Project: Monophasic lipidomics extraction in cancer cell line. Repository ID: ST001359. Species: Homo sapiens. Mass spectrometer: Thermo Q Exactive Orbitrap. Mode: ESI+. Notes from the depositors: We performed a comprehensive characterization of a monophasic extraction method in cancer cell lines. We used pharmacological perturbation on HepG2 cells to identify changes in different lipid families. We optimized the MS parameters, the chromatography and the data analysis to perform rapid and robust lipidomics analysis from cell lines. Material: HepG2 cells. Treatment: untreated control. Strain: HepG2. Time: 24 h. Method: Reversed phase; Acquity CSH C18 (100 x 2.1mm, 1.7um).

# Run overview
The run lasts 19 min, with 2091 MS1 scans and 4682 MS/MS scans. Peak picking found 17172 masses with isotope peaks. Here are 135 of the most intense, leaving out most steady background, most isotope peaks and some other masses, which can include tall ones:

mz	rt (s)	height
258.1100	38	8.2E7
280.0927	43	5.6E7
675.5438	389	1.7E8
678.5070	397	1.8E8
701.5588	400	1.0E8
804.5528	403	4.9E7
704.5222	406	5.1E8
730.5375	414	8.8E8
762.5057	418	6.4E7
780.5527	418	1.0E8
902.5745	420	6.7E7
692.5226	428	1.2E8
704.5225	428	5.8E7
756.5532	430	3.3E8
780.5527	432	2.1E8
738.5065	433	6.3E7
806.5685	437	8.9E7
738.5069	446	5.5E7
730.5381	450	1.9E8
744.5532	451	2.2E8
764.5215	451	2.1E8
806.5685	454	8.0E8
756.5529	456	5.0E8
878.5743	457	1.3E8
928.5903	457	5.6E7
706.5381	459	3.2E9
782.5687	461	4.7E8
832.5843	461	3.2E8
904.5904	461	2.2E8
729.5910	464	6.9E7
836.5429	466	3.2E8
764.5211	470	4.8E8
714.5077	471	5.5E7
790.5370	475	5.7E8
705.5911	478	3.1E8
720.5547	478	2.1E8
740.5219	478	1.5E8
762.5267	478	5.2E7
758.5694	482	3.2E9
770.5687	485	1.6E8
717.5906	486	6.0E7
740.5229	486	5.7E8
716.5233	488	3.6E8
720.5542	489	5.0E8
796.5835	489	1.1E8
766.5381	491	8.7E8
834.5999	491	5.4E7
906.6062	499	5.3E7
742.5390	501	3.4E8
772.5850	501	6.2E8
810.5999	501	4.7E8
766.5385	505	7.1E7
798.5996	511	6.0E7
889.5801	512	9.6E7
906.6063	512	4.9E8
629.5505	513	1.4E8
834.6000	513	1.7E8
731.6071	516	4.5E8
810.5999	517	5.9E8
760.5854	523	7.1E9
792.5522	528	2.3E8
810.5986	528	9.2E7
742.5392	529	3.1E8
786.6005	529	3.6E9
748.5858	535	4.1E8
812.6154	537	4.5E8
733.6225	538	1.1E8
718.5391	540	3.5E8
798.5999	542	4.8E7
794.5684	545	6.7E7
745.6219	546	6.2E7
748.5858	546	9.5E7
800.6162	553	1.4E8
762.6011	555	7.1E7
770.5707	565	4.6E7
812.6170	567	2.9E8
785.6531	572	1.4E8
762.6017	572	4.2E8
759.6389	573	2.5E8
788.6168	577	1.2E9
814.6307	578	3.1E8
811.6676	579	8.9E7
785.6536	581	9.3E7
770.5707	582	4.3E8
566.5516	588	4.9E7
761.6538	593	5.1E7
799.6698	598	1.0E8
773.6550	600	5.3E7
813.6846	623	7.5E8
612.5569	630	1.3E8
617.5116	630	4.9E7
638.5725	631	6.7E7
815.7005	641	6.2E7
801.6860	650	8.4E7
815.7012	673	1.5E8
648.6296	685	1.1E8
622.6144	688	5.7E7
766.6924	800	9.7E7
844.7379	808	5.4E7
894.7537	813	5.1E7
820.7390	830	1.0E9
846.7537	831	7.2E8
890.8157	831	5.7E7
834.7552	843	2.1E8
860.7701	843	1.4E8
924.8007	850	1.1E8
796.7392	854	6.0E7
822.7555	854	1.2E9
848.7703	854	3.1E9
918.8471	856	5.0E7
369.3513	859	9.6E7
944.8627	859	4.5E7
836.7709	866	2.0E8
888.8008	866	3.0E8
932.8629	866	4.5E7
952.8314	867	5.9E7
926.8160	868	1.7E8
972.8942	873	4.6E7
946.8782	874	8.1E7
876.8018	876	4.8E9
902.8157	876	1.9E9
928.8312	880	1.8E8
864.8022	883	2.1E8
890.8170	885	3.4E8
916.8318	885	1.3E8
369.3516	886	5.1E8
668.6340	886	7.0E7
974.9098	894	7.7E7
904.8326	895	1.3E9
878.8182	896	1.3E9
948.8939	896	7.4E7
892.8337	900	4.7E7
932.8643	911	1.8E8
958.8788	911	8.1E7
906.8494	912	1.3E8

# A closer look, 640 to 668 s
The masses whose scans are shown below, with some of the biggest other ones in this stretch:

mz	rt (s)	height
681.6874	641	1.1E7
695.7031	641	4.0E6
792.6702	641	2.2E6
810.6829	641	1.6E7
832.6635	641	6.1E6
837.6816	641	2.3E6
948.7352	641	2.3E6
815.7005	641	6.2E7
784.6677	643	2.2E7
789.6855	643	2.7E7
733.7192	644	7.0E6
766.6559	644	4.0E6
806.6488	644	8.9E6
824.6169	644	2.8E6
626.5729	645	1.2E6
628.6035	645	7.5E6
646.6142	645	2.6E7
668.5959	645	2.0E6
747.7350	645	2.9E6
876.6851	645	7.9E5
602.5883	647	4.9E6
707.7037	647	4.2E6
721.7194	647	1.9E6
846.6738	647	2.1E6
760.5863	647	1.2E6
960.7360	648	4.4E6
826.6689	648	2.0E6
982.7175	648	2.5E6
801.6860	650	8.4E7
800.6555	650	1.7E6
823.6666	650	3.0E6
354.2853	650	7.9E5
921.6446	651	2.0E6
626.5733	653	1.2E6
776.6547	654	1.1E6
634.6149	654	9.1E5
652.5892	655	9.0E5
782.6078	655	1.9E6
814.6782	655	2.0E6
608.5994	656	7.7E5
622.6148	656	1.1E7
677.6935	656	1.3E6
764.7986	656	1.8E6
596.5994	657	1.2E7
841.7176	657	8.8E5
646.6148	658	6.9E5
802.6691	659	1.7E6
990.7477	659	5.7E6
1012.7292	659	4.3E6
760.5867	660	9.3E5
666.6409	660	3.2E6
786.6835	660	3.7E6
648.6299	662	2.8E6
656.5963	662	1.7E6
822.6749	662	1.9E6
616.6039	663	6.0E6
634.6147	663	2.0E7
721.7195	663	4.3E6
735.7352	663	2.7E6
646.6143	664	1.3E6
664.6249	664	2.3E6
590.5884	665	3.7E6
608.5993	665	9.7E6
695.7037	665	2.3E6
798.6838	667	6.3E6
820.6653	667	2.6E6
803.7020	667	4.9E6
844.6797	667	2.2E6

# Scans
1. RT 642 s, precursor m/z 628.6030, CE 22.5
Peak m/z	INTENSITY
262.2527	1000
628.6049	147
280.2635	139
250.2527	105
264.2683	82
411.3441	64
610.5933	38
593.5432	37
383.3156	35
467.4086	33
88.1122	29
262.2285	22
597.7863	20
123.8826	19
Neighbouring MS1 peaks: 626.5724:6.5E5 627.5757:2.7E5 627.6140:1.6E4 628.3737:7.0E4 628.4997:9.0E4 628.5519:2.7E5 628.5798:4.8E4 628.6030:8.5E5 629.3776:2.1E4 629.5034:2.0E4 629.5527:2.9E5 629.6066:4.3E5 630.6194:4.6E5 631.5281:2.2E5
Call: Composition C42H78NO2+; not identified further. Confidence 1.00.
Peaks: 628.6049 precursor; 280.2635 C18H34NO+; 264.2683 C18H34N+; 262.2527 C18H32N+; 250.2527 C17H32N+

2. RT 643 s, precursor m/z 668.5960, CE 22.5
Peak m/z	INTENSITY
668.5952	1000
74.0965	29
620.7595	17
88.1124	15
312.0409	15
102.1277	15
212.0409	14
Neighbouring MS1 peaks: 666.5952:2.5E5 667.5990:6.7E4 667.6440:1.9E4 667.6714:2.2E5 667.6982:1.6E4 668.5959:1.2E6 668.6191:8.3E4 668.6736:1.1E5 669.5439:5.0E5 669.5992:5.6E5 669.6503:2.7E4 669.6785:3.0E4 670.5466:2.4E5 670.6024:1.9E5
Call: Lipid Cer 42:3;O2 (C42H79NO3, [M+Na]+); chains and positions are not fixed. Another ion of the same compound would help confirm this. Confidence 0.91.
Peaks: 668.5952 precursor; 102.1277 C6H16N+; 88.1124 C5H14N+; 74.0965 C4H12N+

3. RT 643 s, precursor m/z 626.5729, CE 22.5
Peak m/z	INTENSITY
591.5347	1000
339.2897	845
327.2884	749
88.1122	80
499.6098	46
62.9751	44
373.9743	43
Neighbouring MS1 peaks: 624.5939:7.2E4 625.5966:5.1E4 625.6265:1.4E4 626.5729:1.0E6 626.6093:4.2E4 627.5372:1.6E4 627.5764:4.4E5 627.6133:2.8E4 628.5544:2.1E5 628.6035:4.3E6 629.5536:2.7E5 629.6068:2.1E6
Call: [M+NH4]+ of DG 17:0_18:1, C38H72O5 (rule-based lipid annotation).
Peaks: 591.5347 C38H71O4+ loss of H2O + NH3; 339.2897 C21H39O3+; 327.2884 C20H39O3+; 88.1122 C5H14N+

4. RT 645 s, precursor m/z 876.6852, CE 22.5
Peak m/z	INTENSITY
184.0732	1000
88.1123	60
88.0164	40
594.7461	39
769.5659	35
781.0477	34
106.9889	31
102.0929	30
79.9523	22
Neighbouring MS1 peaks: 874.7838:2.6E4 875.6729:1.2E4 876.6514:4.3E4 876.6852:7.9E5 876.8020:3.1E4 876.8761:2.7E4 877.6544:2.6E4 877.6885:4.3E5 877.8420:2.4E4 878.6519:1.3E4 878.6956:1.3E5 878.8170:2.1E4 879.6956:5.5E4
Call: Level 3: PC O-44:6 | C52H94NO7P | [M+H]+.
Peaks: 184.0732 C5H15NO4P+; 88.1123 C5H14N+

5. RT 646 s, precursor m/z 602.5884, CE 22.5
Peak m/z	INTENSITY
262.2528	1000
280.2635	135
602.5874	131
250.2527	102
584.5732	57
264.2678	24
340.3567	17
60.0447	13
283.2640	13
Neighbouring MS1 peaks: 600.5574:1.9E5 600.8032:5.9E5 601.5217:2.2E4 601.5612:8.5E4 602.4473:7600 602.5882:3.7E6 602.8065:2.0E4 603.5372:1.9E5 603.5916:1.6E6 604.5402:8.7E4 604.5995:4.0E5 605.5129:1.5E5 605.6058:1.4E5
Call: Composition C40H76NO2+; not identified further. Confidence 1.00. Class: Fatty Acyls.
Peaks: 602.5874 precursor; 584.5732 C40H74NO+ loss of H2O; 280.2635 C18H34NO+; 262.2528 C18H32N+; 250.2527 C17H32N+

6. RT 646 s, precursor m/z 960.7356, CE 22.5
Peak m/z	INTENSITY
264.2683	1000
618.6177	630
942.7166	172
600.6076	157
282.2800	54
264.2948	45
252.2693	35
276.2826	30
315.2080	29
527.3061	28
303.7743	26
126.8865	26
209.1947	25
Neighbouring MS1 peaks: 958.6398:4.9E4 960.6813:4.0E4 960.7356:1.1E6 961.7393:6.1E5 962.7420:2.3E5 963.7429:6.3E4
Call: Likely formula C53H101NO13 ([M+H]+, ion C53H102NO13+). Confidence 0.98. Class: Sphingolipids.
Peaks: 618.6177 C41H80NO2+; 600.6076 C41H78NO+; 282.2800 C18H36NO+; 264.2683 C18H34N+

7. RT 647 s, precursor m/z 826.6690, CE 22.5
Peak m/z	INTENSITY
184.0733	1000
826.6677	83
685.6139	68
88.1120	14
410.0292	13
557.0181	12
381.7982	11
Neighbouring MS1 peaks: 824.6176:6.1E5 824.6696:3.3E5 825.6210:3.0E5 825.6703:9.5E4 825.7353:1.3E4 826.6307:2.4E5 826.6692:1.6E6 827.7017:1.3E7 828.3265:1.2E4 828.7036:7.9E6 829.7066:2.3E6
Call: Level 3: PC O-40:3 | C48H92NO7P | [M+H]+.
Peaks: 826.6677 precursor; 685.6139 C45H81O4+; 184.0733 C5H15NO4P+

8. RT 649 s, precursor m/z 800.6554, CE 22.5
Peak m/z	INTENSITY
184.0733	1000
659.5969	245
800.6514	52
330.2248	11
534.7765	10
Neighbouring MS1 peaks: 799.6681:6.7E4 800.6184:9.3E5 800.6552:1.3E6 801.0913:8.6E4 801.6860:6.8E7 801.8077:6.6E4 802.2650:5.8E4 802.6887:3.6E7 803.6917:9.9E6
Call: Tentative composition C46H91NO7P+. Confidence 0.74.
Peaks: 800.6514 precursor; 659.5969 C43H79O4+; 184.0733 C5H15NO4P+

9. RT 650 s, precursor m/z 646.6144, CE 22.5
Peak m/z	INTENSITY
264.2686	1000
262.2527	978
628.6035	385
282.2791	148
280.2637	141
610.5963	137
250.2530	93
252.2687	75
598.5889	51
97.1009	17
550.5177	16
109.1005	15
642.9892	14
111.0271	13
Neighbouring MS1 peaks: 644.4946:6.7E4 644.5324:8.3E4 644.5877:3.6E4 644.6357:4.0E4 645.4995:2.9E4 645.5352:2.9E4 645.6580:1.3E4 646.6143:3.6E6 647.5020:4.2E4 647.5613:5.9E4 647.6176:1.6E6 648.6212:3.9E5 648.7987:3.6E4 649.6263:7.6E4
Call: Comes out with scan 2, and the two masses fit one molecule, C42H79NO3, as [M+Na]+ there and [M+H]+ here. Level 3: Cer 42:3;O2 | C42H79NO3 | [M+H]+. Sum composition; the individual chains are not resolved.
Peaks: 628.6035 C42H78NO2+ loss of H2O; 598.5889 C41H76NO+ loss of CH4O2; 282.2791 C18H36NO+; 280.2637 C18H34NO+; 264.2686 C18H34N+; 262.2527 C18H32N+; 252.2687 C17H34N+; 250.2530 C17H32N+

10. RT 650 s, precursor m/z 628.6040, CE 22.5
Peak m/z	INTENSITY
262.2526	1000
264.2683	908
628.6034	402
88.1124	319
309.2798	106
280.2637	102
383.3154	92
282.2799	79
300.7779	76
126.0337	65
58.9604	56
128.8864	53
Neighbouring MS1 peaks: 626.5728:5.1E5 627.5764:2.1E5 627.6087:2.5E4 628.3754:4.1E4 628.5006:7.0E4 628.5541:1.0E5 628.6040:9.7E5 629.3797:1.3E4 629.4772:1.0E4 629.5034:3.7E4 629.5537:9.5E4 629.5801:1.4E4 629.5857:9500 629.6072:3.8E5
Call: Composition C42H78NO2+; not identified further. Confidence 0.99.
Peaks: 628.6034 precursor; 309.2798 C20H37O2+; 282.2799 C18H36NO+; 280.2637 C18H34NO+; 264.2683 C18H34N+; 262.2526 C18H32N+; 88.1124 C5H14N+

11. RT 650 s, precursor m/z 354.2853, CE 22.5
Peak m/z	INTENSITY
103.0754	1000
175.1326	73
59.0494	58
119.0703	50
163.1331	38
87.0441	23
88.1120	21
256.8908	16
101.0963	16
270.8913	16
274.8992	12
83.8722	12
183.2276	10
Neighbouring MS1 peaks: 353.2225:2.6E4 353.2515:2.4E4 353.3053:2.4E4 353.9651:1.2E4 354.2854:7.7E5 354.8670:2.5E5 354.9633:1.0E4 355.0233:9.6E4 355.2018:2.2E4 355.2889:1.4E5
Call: Likely formula C17H36O6 ([M+NH4]+, ion C17H40NO6+). Confidence 0.93. Class: Organooxygen compounds.
Peaks: 175.1326 C9H19O3+; 119.0703 C5H11O3+; 103.0754 C5H11O2+; 59.0494 C3H7O+
Chance of each structure for C17H36O6 [M+NH4]+: 0.24 CCCCOCCOCCOCOCCOCCOCCCC; 0.76 not listed

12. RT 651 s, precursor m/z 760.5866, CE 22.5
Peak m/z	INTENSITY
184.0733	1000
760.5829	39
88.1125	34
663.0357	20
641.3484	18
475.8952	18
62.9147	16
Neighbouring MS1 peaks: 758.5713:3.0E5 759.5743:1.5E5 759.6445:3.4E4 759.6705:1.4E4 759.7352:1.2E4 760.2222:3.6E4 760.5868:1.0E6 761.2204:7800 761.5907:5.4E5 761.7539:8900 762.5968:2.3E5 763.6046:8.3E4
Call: PC 34:1, C42H82NO8P, [M+H]+; phosphatidylcholine by its class-specific fragments. Only the total of carbons and double bonds is known.
Peaks: 760.5829 precursor; 184.0733 C5H15NO4P+

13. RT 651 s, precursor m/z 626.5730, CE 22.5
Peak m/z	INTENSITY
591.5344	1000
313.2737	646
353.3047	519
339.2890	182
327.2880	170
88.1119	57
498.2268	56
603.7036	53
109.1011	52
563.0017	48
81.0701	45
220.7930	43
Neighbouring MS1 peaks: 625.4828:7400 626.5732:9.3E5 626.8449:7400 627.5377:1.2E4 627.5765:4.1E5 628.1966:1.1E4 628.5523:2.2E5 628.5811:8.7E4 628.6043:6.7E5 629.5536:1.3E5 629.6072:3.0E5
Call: Level 3: DG 16:0_19:1 | C38H72O5 | [M+NH4]+.
Peaks: 591.5344 C38H71O4+ loss of H2O + NH3; 353.3047 C22H41O3+; 339.2890 C21H39O3+; 327.2880 C20H39O3+; 313.2737 C19H37O3+; 109.1011 C8H13+; 88.1119 C5H14N+; 81.0701 C6H9+

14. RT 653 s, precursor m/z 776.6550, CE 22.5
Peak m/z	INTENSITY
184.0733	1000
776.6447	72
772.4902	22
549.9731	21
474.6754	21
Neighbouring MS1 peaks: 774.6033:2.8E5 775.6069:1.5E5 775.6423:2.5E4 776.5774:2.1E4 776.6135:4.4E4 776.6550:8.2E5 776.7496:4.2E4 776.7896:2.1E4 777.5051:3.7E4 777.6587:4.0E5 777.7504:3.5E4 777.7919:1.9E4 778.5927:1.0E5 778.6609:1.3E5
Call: Likely formula C44H90NO7P ([M+H]+, ion C44H91NO7P+). Confidence 0.82.
Peaks: 776.6447 precursor; 184.0733 C5H15NO4P+

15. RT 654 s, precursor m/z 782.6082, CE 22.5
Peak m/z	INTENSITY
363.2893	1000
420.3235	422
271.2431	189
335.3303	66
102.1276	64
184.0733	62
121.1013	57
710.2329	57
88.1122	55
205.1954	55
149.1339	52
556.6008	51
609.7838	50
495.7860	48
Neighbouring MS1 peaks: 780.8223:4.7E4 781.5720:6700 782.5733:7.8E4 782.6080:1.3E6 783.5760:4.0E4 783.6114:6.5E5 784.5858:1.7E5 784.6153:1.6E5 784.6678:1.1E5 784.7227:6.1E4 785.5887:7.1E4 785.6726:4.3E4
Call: Tentative composition C45H85NO7P+. Confidence 0.83.
Peaks: 363.2893 C23H39O3+; 335.3303 C23H43O+; 271.2431 C20H31+; 205.1954 C15H25+; 184.0733 C5H15NO4P+; 121.1013 C9H13+; 102.1276 C6H16N+; 88.1122 C5H14N+

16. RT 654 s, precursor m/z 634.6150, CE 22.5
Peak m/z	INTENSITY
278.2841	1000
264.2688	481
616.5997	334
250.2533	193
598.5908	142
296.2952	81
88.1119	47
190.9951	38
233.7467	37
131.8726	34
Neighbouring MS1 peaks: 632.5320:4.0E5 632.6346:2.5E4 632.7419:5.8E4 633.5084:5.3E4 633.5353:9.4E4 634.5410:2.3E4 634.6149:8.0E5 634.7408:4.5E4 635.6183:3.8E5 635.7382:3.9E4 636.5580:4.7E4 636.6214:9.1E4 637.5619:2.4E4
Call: Composition C41H80NO3+; not identified further. Confidence 0.98. Class: Sphingolipids.
Peaks: 616.5997 C41H78NO2+ loss of H2O; 598.5908 C41H76NO+ loss of 2 H2O; 296.2952 C19H38NO+; 278.2841 C19H36N+; 264.2688 C18H34N+; 250.2533 C17H32N+; 88.1119 C5H14N+

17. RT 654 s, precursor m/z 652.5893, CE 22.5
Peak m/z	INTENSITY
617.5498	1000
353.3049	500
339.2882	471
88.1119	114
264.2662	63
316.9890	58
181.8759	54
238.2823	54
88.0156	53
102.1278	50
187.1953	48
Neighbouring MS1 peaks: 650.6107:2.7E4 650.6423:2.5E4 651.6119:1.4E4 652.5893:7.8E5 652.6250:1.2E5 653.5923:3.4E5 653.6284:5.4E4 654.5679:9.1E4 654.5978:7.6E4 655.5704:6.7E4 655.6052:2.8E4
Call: Composition C40H78NO5+; not identified further. Confidence 1.00.
Peaks: 617.5498 C40H73O4+ loss of H2O + NH3; 353.3049 C22H41O3+; 339.2882 C21H39O3+

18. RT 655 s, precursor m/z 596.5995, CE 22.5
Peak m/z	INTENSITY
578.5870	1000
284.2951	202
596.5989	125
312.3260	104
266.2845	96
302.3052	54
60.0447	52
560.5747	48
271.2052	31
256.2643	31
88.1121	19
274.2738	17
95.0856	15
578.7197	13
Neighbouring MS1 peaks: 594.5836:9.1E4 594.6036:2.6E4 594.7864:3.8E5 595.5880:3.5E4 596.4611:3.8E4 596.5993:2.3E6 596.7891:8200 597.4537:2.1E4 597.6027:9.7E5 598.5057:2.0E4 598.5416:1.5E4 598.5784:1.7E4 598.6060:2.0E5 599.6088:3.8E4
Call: Cer 38:0;O2, C38H77NO3, [M+H]+ (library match). Class: ceramide.
Peaks: 596.5989 precursor; 578.5870 C38H76NO2+ loss of H2O; 560.5747 C38H74NO+ loss of 2 H2O; 312.3260 C20H42NO+; 302.3052 C18H40NO2+; 284.2951 C18H38NO+; 274.2738 C16H36NO2+; 266.2845 C18H36N+; 256.2643 C16H34NO+; 95.0856 C7H11+

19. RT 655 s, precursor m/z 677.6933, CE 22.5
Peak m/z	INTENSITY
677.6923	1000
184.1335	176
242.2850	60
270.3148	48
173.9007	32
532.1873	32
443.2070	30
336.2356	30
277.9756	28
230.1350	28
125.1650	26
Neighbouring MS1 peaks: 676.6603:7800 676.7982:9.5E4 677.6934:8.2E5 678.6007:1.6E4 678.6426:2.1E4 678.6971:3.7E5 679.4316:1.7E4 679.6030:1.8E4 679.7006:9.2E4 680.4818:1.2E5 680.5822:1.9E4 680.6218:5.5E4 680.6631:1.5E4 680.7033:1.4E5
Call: Formula candidates: C44H89N2O2+, score 0.47.

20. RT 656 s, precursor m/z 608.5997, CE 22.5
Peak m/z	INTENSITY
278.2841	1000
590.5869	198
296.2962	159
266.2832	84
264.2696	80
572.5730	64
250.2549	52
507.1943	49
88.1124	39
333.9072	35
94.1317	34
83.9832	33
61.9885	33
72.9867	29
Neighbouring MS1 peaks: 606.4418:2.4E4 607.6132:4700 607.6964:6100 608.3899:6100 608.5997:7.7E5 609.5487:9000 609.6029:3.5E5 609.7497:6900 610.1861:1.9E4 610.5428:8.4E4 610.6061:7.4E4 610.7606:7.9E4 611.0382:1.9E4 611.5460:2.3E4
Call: Likely formula C39H77NO3 ([M+H]+, ion C39H78NO3+). Confidence 0.97. Class: Sphingolipids.
Peaks: 590.5869 C39H76NO2+ loss of H2O; 572.5730 C39H74NO+ loss of 2 H2O; 296.2962 C19H38NO+; 278.2841 C19H36N+; 266.2832 C18H36N+; 264.2696 C18H34N+

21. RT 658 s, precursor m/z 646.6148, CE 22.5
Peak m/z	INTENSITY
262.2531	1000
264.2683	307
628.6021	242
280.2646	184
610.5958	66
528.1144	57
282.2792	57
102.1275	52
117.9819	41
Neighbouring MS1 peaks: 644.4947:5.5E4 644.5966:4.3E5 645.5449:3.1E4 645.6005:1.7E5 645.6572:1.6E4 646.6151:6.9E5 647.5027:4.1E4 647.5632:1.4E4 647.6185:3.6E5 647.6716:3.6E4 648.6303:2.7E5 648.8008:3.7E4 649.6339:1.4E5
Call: Cer 42:3;O2, C42H79NO3, [M+H]+; ceramide by its class-specific fragments.
Peaks: 628.6021 C42H78NO2+ loss of H2O; 610.5958 C42H76NO+ loss of 2 H2O; 282.2792 C18H36NO+; 280.2646 C18H34NO+; 264.2683 C18H34N+; 262.2531 C18H32N+; 102.1275 C6H16N+

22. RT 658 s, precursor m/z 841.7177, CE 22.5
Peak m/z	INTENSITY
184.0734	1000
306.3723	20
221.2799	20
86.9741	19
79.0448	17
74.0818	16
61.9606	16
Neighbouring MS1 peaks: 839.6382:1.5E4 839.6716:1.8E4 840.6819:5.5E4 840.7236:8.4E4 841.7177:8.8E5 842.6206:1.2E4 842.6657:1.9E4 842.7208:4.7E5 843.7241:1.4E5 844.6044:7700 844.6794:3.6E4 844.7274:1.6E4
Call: [M+H]+ of SM 44:2;O2, C49H97N2O6P (rule-based lipid annotation).
Peaks: 184.0734 C5H15NO4P+

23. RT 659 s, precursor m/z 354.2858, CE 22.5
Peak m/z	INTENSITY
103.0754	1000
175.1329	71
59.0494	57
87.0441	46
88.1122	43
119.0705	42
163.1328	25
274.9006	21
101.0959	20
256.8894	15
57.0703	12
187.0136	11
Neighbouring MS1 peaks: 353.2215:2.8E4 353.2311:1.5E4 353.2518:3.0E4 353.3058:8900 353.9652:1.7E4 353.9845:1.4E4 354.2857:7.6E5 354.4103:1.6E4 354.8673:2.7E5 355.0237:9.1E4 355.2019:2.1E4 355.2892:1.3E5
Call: Likely formula C17H36O6 ([M+NH4]+, ion C17H40NO6+). Confidence 0.93. Class: Organooxygen compounds.
Peaks: 175.1329 C9H19O3+; 119.0705 C5H11O3+; 103.0754 C5H11O2+; 87.0441 C4H7O2+; 59.0494 C3H7O+
Chance of each structure for C17H36O6 [M+NH4]+: 0.24 CCCCOCCOCCOCOCCOCCOCCCC; 0.76 not listed

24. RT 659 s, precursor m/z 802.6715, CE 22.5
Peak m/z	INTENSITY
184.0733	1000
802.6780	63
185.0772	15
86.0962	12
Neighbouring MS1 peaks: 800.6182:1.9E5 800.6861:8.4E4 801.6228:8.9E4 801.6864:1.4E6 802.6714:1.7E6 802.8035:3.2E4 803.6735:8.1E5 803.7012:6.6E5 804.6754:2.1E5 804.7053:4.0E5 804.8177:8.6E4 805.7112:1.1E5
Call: Probably PC O-38:1, C46H92NO7P, as [M+H]+. Confidence 0.89.
Peaks: 184.0733 C5H15NO4P+

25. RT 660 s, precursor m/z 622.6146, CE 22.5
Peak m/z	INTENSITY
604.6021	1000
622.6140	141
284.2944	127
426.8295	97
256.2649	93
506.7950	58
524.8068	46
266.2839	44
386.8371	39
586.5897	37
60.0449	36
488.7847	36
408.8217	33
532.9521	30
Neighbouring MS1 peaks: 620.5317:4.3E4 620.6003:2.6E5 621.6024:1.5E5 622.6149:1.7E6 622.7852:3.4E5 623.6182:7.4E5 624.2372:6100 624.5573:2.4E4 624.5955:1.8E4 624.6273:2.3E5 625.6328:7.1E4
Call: Likely formula C40H79NO3 ([M+H]+, ion C40H80NO3+). Confidence 0.95. Class: Sphingolipids.
Peaks: 622.6140 precursor; 604.6021 C40H78NO2+ loss of H2O; 284.2944 C18H38NO+; 266.2839 C18H36N+; 256.2649 C16H34NO+

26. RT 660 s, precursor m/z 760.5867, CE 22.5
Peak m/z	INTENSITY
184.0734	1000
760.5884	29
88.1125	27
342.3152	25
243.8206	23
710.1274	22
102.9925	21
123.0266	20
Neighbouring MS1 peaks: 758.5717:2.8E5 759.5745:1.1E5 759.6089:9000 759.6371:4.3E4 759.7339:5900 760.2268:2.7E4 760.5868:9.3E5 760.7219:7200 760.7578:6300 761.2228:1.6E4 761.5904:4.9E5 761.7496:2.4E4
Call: PC 34:1, C42H82NO8P, [M+H]+; phosphatidylcholine by its class-specific fragments.
Peaks: 760.5884 precursor; 184.0734 C5H15NO4P+

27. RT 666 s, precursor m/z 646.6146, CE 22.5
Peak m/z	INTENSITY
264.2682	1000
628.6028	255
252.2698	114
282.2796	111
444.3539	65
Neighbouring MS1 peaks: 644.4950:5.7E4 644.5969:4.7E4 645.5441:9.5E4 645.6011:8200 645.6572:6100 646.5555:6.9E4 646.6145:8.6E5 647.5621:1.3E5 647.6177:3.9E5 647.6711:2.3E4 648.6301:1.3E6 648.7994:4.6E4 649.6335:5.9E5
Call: Cer 18:1;O2/24:2, C42H79NO3, [M+H]+; ceramide by its class-specific fragments.
Peaks: 628.6028 C42H78NO2+ loss of H2O; 282.2796 C18H36NO+; 264.2682 C18H34N+; 252.2698 C17H34N+

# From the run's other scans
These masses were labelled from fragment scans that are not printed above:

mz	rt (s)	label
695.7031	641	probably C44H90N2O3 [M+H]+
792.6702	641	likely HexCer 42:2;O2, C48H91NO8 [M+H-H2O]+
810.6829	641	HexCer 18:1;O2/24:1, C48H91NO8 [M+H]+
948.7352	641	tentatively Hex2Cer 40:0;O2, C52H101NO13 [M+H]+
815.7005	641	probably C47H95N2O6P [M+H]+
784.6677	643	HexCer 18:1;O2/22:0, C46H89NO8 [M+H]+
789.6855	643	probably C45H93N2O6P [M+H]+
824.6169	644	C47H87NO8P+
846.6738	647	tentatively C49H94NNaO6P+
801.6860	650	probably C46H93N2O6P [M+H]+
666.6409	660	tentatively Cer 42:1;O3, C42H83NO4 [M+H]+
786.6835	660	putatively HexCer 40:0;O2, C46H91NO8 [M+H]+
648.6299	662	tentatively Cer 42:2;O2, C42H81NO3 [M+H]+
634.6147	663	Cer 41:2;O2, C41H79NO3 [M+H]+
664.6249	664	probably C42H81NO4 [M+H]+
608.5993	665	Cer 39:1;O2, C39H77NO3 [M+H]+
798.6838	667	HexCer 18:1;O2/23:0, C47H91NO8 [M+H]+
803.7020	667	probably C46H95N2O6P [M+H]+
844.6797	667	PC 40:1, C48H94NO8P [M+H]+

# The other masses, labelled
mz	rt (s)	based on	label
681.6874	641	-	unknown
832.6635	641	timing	probably [M+Na]+ of the molecule that gives 810.6829 (HexCer 18:1;O2/24:1)
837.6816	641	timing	probably [M+Na]+ of the molecule that gives 815.7005 (C47H95N2O6P)
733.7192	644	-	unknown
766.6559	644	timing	probably [M+H-H2O]+ of the molecule that gives 784.6677 (HexCer 18:1;O2/22:0)
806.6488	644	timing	probably [M+Na]+ of the molecule that gives 784.6677 (HexCer 18:1;O2/22:0)
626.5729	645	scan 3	DG 17:0_18:1, C38H72O5 [M+NH4]+
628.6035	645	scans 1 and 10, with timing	probably [M+H-H2O]+ of the molecule that gives 646.6142 (Cer 42:3;O2)
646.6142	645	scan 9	Cer 42:3;O2, C42H79NO3 [M+H]+
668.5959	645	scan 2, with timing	probably [M+Na]+ of the molecule that gives 646.6142 (Cer 42:3;O2)
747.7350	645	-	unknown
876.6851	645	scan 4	PC O-44:6, C52H94NO7P [M+H]+
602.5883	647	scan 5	C40H76NO2+
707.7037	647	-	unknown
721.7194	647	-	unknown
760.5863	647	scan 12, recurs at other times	PC 34:1, C42H82NO8P [M+H]+ (perhaps background, or a peak's tail)
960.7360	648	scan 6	probably C53H101NO13 [M+H]+
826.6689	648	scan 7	PC O-40:3, C48H92NO7P [M+H]+
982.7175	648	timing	probably [M+Na]+ of the molecule that gives 960.7360 (C53H101NO13)
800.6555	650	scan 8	tentatively C46H91NO7P+
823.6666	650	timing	probably [M+Na]+ of the molecule that gives 801.6860 (C46H93N2O6P)
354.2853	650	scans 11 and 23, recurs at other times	probably C17H36O6 [M+NH4]+ (perhaps background, or a peak's tail)
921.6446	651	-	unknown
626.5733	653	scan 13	DG 16:0_19:1, C38H72O5 [M+NH4]+
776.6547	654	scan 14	probably C44H90NO7P [M+H]+
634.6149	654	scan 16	C41H80NO3+
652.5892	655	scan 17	C40H78NO5+
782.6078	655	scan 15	tentatively C45H85NO7P+
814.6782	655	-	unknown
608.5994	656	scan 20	probably C39H77NO3 [M+H]+
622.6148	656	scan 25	probably C40H79NO3 [M+H]+
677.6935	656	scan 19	unknown
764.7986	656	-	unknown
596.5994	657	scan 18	putatively Cer 38:0;O2, C38H77NO3 [M+H]+
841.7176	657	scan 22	SM 44:2;O2, C49H97N2O6P [M+H]+
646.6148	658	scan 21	Cer 42:3;O2, C42H79NO3 [M+H]+
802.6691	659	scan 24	likely PC O-38:1, C46H92NO7P [M+H]+
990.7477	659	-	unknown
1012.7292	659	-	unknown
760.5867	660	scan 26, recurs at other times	PC 34:1, C42H82NO8P [M+H]+ (perhaps background, or a peak's tail)
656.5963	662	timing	probably [M+Na]+ of the molecule that gives 634.6147 (Cer 41:2;O2)
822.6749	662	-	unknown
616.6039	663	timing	probably [M+H-H2O]+ of the molecule that gives 634.6147 (Cer 41:2;O2)
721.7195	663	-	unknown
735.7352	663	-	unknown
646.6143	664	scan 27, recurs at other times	Cer 18:1;O2/24:2, C42H79NO3 [M+H]+ (perhaps background, or a peak's tail)
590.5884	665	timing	probably [M+H-H2O]+ of the molecule that gives 608.5993 (Cer 39:1;O2)
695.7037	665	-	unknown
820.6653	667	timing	probably [M+Na]+ of the molecule that gives 798.6838 (HexCer 18:1;O2/23:0)

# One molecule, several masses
- At 641 s, 2 masses probably come from one molecule, HexCer 18:1;O2/24:1 (C48H91NO8): 810.6829 [M+H]+ and 832.6635 [M+Na]+.
- At 641 s, 2 masses probably come from one molecule, C47H95N2O6P: 815.7005 [M+H]+ and 837.6816 [M+Na]+.
- At 643 s, 3 masses probably come from one molecule, HexCer 18:1;O2/22:0 (C46H89NO8): 784.6677 [M+H]+, 806.6488 [M+Na]+ and 766.6559 [M+H-H2O]+.
- At 645 s, 3 masses probably come from one molecule, Cer 42:3;O2 (C42H79NO3): 646.6142 [M+H]+, 668.5959 [M+Na]+ and 628.6035 [M+H-H2O]+.
- At 648 s, 2 masses probably come from one molecule, C53H101NO13: 960.7360 [M+H]+ and 982.7175 [M+Na]+.
- At 650 s, 2 masses probably come from one molecule, C46H93N2O6P: 801.6860 [M+H]+ and 823.6666 [M+Na]+.
- At 663 s, 3 masses probably come from one molecule, Cer 41:2;O2 (C41H79NO3): 634.6147 [M+H]+, 656.5963 [M+Na]+ and 616.6039 [M+H-H2O]+.
- At 665 s, 2 masses probably come from one molecule, Cer 39:1;O2 (C39H77NO3): 608.5993 [M+H]+ and 590.5884 [M+H-H2O]+.
- At 667 s, 2 masses probably come from one molecule, HexCer 18:1;O2/23:0 (C47H91NO8): 798.6838 [M+H]+ and 820.6653 [M+Na]+.